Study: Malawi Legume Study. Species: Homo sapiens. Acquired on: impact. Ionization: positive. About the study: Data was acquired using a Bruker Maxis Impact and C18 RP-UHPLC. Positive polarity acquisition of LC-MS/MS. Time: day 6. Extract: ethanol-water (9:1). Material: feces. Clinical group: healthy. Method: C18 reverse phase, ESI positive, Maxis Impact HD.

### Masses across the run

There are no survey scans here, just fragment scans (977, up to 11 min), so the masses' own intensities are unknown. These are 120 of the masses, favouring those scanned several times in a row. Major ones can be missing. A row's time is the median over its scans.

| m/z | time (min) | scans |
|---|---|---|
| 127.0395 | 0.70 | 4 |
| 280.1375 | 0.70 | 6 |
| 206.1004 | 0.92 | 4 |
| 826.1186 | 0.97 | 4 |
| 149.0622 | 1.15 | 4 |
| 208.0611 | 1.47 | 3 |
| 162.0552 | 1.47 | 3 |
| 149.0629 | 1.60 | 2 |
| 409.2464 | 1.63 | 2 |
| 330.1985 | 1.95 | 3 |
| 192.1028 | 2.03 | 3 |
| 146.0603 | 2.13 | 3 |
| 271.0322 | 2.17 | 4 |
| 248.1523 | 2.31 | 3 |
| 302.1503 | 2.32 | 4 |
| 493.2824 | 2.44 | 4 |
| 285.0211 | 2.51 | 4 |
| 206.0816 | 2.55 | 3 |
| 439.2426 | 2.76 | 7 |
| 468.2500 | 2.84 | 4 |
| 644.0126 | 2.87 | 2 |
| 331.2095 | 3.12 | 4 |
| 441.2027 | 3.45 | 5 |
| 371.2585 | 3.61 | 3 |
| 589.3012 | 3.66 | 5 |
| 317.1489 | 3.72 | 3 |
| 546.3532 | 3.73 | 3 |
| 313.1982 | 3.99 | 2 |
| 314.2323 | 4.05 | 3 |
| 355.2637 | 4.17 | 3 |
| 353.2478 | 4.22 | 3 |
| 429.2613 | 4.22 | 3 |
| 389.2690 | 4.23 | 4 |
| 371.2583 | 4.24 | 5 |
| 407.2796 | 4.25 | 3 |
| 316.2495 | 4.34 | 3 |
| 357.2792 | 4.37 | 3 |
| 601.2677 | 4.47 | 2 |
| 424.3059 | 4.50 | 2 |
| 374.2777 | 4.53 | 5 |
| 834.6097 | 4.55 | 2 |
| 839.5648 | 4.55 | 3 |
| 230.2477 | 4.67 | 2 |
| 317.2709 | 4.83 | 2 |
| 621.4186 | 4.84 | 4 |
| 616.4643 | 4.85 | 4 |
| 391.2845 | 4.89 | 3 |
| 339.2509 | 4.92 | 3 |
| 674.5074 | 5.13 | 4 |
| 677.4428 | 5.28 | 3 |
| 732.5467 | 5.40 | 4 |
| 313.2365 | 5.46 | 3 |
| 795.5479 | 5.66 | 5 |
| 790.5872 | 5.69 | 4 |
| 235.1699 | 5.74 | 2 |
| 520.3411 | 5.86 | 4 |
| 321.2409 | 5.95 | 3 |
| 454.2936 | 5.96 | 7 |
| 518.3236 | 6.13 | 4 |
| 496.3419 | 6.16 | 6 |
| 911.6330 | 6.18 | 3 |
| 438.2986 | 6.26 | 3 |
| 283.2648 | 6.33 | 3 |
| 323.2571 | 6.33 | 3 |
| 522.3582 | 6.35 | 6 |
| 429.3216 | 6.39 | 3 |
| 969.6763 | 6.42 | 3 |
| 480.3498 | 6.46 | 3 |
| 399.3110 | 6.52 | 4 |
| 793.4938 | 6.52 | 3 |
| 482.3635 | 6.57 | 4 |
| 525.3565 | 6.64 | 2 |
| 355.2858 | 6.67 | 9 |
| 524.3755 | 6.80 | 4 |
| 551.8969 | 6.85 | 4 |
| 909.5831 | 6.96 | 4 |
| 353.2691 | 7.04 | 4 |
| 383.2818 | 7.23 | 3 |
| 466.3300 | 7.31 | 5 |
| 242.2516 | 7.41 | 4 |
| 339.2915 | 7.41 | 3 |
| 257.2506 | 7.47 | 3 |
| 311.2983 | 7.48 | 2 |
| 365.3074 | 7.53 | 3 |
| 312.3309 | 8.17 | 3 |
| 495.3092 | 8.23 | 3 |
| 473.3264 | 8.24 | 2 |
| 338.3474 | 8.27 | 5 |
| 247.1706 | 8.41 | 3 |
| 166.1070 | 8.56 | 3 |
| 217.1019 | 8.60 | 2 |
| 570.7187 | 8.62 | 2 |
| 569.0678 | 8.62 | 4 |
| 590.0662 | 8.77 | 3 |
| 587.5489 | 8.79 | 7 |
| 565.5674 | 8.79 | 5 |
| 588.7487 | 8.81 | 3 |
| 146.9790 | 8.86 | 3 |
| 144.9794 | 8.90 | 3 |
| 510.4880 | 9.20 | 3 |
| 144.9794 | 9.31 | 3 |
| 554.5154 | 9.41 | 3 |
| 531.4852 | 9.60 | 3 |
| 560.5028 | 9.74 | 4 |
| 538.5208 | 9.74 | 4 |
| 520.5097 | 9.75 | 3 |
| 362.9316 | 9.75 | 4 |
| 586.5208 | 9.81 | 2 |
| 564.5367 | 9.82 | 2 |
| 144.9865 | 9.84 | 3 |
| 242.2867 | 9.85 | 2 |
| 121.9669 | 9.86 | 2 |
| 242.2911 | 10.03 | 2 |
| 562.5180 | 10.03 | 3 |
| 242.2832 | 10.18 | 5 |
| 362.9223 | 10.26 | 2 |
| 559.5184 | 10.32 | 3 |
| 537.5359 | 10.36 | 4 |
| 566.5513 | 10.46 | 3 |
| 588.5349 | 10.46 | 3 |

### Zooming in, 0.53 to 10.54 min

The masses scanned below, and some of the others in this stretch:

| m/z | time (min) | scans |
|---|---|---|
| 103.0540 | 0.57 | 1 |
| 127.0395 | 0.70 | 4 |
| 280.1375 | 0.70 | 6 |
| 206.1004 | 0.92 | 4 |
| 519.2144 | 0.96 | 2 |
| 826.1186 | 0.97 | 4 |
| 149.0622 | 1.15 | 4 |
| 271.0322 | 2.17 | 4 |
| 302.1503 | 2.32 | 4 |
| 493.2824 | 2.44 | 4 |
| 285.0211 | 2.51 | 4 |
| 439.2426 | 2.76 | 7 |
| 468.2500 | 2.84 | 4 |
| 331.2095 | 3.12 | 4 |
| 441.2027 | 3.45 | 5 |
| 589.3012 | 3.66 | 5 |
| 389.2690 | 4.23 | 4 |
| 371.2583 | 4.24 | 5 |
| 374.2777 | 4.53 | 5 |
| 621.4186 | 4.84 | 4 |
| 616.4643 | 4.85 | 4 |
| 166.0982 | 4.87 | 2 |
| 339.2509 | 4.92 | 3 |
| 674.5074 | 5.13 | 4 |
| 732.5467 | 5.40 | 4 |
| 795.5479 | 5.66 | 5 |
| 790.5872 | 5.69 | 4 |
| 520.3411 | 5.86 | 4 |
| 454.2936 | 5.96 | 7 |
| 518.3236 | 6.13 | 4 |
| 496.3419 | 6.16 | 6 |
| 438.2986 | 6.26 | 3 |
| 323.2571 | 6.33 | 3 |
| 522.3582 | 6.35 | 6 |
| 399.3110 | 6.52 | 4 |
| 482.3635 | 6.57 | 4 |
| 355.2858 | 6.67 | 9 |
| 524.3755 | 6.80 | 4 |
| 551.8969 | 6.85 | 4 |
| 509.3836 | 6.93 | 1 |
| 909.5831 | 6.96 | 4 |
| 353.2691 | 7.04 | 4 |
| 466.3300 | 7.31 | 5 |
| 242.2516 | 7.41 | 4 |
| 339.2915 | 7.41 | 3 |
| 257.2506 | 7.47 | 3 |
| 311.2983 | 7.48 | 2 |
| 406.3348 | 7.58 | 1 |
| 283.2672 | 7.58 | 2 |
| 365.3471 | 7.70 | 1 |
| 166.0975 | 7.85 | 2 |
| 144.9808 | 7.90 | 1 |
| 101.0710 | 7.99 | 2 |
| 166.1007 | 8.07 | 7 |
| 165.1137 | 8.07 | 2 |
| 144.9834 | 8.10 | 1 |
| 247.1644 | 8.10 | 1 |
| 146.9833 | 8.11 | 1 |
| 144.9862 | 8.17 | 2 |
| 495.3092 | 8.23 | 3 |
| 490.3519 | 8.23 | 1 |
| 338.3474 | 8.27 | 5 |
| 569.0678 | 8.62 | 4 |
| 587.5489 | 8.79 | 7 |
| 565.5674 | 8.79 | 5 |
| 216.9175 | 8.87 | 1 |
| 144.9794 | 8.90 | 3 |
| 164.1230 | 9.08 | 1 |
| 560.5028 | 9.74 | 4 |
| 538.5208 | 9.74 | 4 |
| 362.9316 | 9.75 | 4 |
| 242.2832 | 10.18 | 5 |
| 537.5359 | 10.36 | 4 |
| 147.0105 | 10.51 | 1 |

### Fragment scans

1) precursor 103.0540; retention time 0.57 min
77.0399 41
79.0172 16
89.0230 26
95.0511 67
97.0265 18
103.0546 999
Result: Best ion formula, uncertain: C8H7+.

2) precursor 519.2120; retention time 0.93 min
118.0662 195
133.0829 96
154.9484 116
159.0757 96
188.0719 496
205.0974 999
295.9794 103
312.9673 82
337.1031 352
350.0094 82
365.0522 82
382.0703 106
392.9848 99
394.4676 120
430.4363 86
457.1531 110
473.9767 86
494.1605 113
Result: Small ions: 118.0662 C8H8N+.

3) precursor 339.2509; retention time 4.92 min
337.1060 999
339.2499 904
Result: Best ion formula, uncertain: C18H36NaO4+. A better scan would help confirm this.

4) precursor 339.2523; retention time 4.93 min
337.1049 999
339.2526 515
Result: Best ion formula, uncertain: C18H36NaO4+. A better scan would help confirm this. Some main peaks are unassigned, so the spectrum may be mixed.

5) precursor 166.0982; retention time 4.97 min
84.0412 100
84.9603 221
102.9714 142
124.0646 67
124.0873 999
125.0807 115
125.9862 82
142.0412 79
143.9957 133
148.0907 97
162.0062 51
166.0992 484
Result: Neutral losses: C2H2O to 124.0873. Ion C8H12N3O+, likely [M+H]+ of C8H11N3O; structure open. A better scan would help confirm this.
Structure candidates for C8H11N3O [M+H]+, most likely first: N-(4,6-dimethylpyrimidin-2-yl)acetamide, CC(=O)Nc1nc(C)cc(C)n1, p=0.27; other, p=0.73

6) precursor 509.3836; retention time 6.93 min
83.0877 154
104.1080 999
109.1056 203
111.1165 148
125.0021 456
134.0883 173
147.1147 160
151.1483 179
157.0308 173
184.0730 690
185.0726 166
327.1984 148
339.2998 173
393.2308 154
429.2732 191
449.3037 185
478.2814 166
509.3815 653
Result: Small ions: 151.1483 C11H19+, 111.1165 C8H15+, 104.1080 C5H14NO+. Possible markers: 104.1080 (choline).

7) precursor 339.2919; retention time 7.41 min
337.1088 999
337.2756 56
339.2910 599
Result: Best ion formula, uncertain: C21H39O3+. A better scan would help confirm this. Some main peaks are unassigned, so the spectrum may be mixed.

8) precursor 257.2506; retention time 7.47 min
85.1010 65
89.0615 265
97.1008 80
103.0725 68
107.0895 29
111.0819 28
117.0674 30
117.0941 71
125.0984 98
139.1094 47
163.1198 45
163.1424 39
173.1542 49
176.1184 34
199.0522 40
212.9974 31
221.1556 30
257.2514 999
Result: No annotation.

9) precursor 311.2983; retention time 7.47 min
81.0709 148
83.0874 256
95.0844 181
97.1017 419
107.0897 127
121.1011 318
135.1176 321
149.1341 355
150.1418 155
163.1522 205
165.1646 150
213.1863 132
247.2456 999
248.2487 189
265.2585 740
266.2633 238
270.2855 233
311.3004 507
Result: Small ions: 97.1017 C7H13+, 81.0709 C6H9+.

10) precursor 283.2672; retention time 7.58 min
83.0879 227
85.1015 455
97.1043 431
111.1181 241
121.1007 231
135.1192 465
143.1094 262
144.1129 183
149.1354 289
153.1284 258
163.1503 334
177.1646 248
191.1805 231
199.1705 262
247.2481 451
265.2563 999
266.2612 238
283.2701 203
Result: Neutral losses: H2O to 265.2563.

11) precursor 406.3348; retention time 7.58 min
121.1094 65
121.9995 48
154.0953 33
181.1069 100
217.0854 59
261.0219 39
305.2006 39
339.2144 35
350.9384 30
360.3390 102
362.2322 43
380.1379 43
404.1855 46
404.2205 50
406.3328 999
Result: Best ion formula, uncertain: C25H44NO3+. A better scan would help confirm this.

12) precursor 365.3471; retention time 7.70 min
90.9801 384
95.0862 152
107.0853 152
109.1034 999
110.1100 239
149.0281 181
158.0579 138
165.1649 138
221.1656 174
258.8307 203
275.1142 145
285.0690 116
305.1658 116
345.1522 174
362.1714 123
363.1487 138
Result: Small ions: 165.1649 C12H21+, 107.0853 C8H11+, 95.0862 C7H11+.

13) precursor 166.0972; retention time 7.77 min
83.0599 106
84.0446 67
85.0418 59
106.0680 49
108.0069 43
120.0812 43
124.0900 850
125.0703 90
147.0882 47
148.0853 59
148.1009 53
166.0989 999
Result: Best ion formula, uncertain: C8H12N3O+. A better scan would help confirm this.

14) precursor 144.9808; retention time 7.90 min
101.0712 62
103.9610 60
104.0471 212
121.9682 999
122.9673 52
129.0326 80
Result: Best ion formula, uncertain: C2H7ClO3P+. A better scan would help confirm this. Some main peaks are unassigned, so the spectrum may be mixed.

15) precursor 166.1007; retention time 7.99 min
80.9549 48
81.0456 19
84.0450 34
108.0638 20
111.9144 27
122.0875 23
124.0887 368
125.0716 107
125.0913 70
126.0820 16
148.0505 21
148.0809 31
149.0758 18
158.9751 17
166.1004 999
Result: Not annotated.

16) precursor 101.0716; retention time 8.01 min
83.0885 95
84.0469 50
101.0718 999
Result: Best ion formula, uncertain: C4H9N2O+. A better scan would help confirm this.

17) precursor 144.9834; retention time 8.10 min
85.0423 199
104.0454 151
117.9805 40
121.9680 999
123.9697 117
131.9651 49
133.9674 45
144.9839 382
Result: Best ion formula, uncertain: C5H2N2NaS+. A better scan would help confirm this. Some main peaks are unassigned, so the spectrum may be mixed.

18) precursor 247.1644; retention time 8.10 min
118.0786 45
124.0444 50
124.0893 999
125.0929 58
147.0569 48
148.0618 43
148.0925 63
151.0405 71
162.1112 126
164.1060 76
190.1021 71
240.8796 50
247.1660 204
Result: Best ion formula, uncertain: C11H23N2O4+. A better scan would help confirm this.

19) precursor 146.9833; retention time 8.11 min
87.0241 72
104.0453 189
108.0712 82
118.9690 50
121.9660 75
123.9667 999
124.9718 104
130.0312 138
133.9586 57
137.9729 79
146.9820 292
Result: Likely inorganic or metal-containing ion.

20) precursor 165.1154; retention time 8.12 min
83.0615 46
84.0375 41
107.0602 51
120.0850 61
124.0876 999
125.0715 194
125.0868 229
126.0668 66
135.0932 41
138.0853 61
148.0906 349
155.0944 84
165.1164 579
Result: No confident match or formula.

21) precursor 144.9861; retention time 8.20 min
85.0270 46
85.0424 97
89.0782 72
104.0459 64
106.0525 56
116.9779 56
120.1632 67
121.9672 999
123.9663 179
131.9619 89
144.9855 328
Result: Best ion formula, uncertain: C5H2N2NaS+. Some main peaks are unassigned, so the spectrum may be mixed.

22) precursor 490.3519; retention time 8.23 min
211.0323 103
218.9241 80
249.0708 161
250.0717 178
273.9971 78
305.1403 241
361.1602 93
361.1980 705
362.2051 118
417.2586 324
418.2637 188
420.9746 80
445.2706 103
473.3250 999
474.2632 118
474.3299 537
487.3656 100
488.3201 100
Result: Neutral losses: NH3 to 473.3250. Best ion formula, uncertain: C29H48NO5+. This ion alone may not settle the call.

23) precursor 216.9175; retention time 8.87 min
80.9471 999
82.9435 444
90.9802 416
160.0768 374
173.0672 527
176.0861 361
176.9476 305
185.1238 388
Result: Likely inorganic or metal-containing ion. A better scan would help confirm this.

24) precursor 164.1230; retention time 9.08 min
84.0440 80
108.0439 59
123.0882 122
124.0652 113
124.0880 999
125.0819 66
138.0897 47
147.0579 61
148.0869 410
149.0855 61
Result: Not annotated.

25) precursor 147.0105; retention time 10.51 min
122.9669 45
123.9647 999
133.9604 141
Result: Likely inorganic or metal-containing ion.

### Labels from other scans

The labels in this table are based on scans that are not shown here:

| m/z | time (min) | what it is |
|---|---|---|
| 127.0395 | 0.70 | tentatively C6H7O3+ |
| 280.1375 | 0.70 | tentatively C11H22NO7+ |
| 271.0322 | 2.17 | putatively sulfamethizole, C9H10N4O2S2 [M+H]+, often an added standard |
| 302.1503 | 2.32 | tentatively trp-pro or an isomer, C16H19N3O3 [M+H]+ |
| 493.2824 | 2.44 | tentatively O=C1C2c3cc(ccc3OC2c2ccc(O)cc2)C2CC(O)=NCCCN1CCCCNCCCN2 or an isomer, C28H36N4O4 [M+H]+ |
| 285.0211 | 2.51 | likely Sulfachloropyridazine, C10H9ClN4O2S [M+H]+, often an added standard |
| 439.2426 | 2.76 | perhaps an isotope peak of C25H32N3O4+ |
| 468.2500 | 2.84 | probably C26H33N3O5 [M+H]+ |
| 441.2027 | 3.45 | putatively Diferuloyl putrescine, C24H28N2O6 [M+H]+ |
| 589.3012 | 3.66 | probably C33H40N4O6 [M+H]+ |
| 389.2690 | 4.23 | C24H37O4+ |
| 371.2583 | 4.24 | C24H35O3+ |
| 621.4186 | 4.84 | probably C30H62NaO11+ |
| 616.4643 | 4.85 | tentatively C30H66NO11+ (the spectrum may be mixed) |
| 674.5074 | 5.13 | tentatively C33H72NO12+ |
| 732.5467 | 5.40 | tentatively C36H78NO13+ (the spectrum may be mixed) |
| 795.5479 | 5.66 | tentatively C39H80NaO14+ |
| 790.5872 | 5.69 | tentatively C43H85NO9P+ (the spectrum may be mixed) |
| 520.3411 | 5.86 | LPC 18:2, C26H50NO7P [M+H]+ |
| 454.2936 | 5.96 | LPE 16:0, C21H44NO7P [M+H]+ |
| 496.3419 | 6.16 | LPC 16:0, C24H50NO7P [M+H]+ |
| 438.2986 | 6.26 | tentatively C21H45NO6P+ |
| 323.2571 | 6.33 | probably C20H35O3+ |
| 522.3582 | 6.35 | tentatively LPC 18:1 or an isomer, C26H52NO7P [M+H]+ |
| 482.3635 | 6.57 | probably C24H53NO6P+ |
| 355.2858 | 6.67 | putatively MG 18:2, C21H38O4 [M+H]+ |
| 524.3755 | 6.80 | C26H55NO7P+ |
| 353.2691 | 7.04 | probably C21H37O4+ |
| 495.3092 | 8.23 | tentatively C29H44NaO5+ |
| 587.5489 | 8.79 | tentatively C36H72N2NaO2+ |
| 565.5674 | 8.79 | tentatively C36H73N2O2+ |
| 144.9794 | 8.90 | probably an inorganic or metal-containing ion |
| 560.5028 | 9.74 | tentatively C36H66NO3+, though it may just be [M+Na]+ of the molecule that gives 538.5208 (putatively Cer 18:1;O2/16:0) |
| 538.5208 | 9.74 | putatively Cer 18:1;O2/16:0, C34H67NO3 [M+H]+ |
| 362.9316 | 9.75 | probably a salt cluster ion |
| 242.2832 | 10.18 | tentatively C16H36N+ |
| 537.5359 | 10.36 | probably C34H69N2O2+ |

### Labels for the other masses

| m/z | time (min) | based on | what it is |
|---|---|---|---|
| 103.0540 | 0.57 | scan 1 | tentatively C8H7+ |
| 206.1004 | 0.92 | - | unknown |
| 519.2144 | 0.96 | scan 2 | unknown |
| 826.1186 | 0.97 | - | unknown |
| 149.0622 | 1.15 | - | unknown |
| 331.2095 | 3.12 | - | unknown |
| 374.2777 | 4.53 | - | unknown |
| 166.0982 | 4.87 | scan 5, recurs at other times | probably C8H11N3O [M+H]+ (perhaps background, or a peak's tail) |
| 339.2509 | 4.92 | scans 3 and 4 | tentatively C18H36NaO4+ |
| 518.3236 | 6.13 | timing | probably [M+Na]+ of the molecule that gives 496.3419 (LPC 16:0) |
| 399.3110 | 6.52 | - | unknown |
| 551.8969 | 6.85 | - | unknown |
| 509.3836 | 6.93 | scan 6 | unknown |
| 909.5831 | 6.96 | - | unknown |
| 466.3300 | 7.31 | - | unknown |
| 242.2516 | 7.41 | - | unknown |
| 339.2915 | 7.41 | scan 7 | tentatively C21H39O3+ (the spectrum may be mixed) |
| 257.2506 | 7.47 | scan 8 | unknown |
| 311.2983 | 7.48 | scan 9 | unknown |
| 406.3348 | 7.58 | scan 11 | tentatively C25H44NO3+ |
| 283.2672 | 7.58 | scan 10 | unknown |
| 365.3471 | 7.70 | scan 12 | unknown |
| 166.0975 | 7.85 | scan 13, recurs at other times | tentatively C8H12N3O+ (perhaps background, or a peak's tail) |
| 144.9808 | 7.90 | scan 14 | tentatively C2H7ClO3P+ (the spectrum may be mixed) |
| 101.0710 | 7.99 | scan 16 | tentatively C4H9N2O+ |
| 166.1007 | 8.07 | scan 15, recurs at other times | unknown (perhaps background, or a peak's tail) |
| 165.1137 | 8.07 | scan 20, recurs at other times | unknown (perhaps background, or a peak's tail) |
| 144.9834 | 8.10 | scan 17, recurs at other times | tentatively C5H2N2NaS+ (the spectrum may be mixed) (perhaps background, or a peak's tail) |
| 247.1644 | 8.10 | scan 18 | tentatively C11H23N2O4+ |
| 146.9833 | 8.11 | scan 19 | probably an inorganic or metal-containing ion |
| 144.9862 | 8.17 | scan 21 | tentatively C5H2N2NaS+ (the spectrum may be mixed) |
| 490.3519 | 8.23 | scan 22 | tentatively C29H48NO5+ |
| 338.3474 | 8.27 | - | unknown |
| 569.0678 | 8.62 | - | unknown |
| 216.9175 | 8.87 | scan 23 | probably an inorganic or metal-containing ion |
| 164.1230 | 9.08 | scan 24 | unknown |
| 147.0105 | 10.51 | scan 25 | probably an inorganic or metal-containing ion |

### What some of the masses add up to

- At 6.16 min, 2 masses probably come from one molecule, LPC 16:0 (C24H50NO7P): 496.3419 [M+H]+ and 518.3236 [M+Na]+.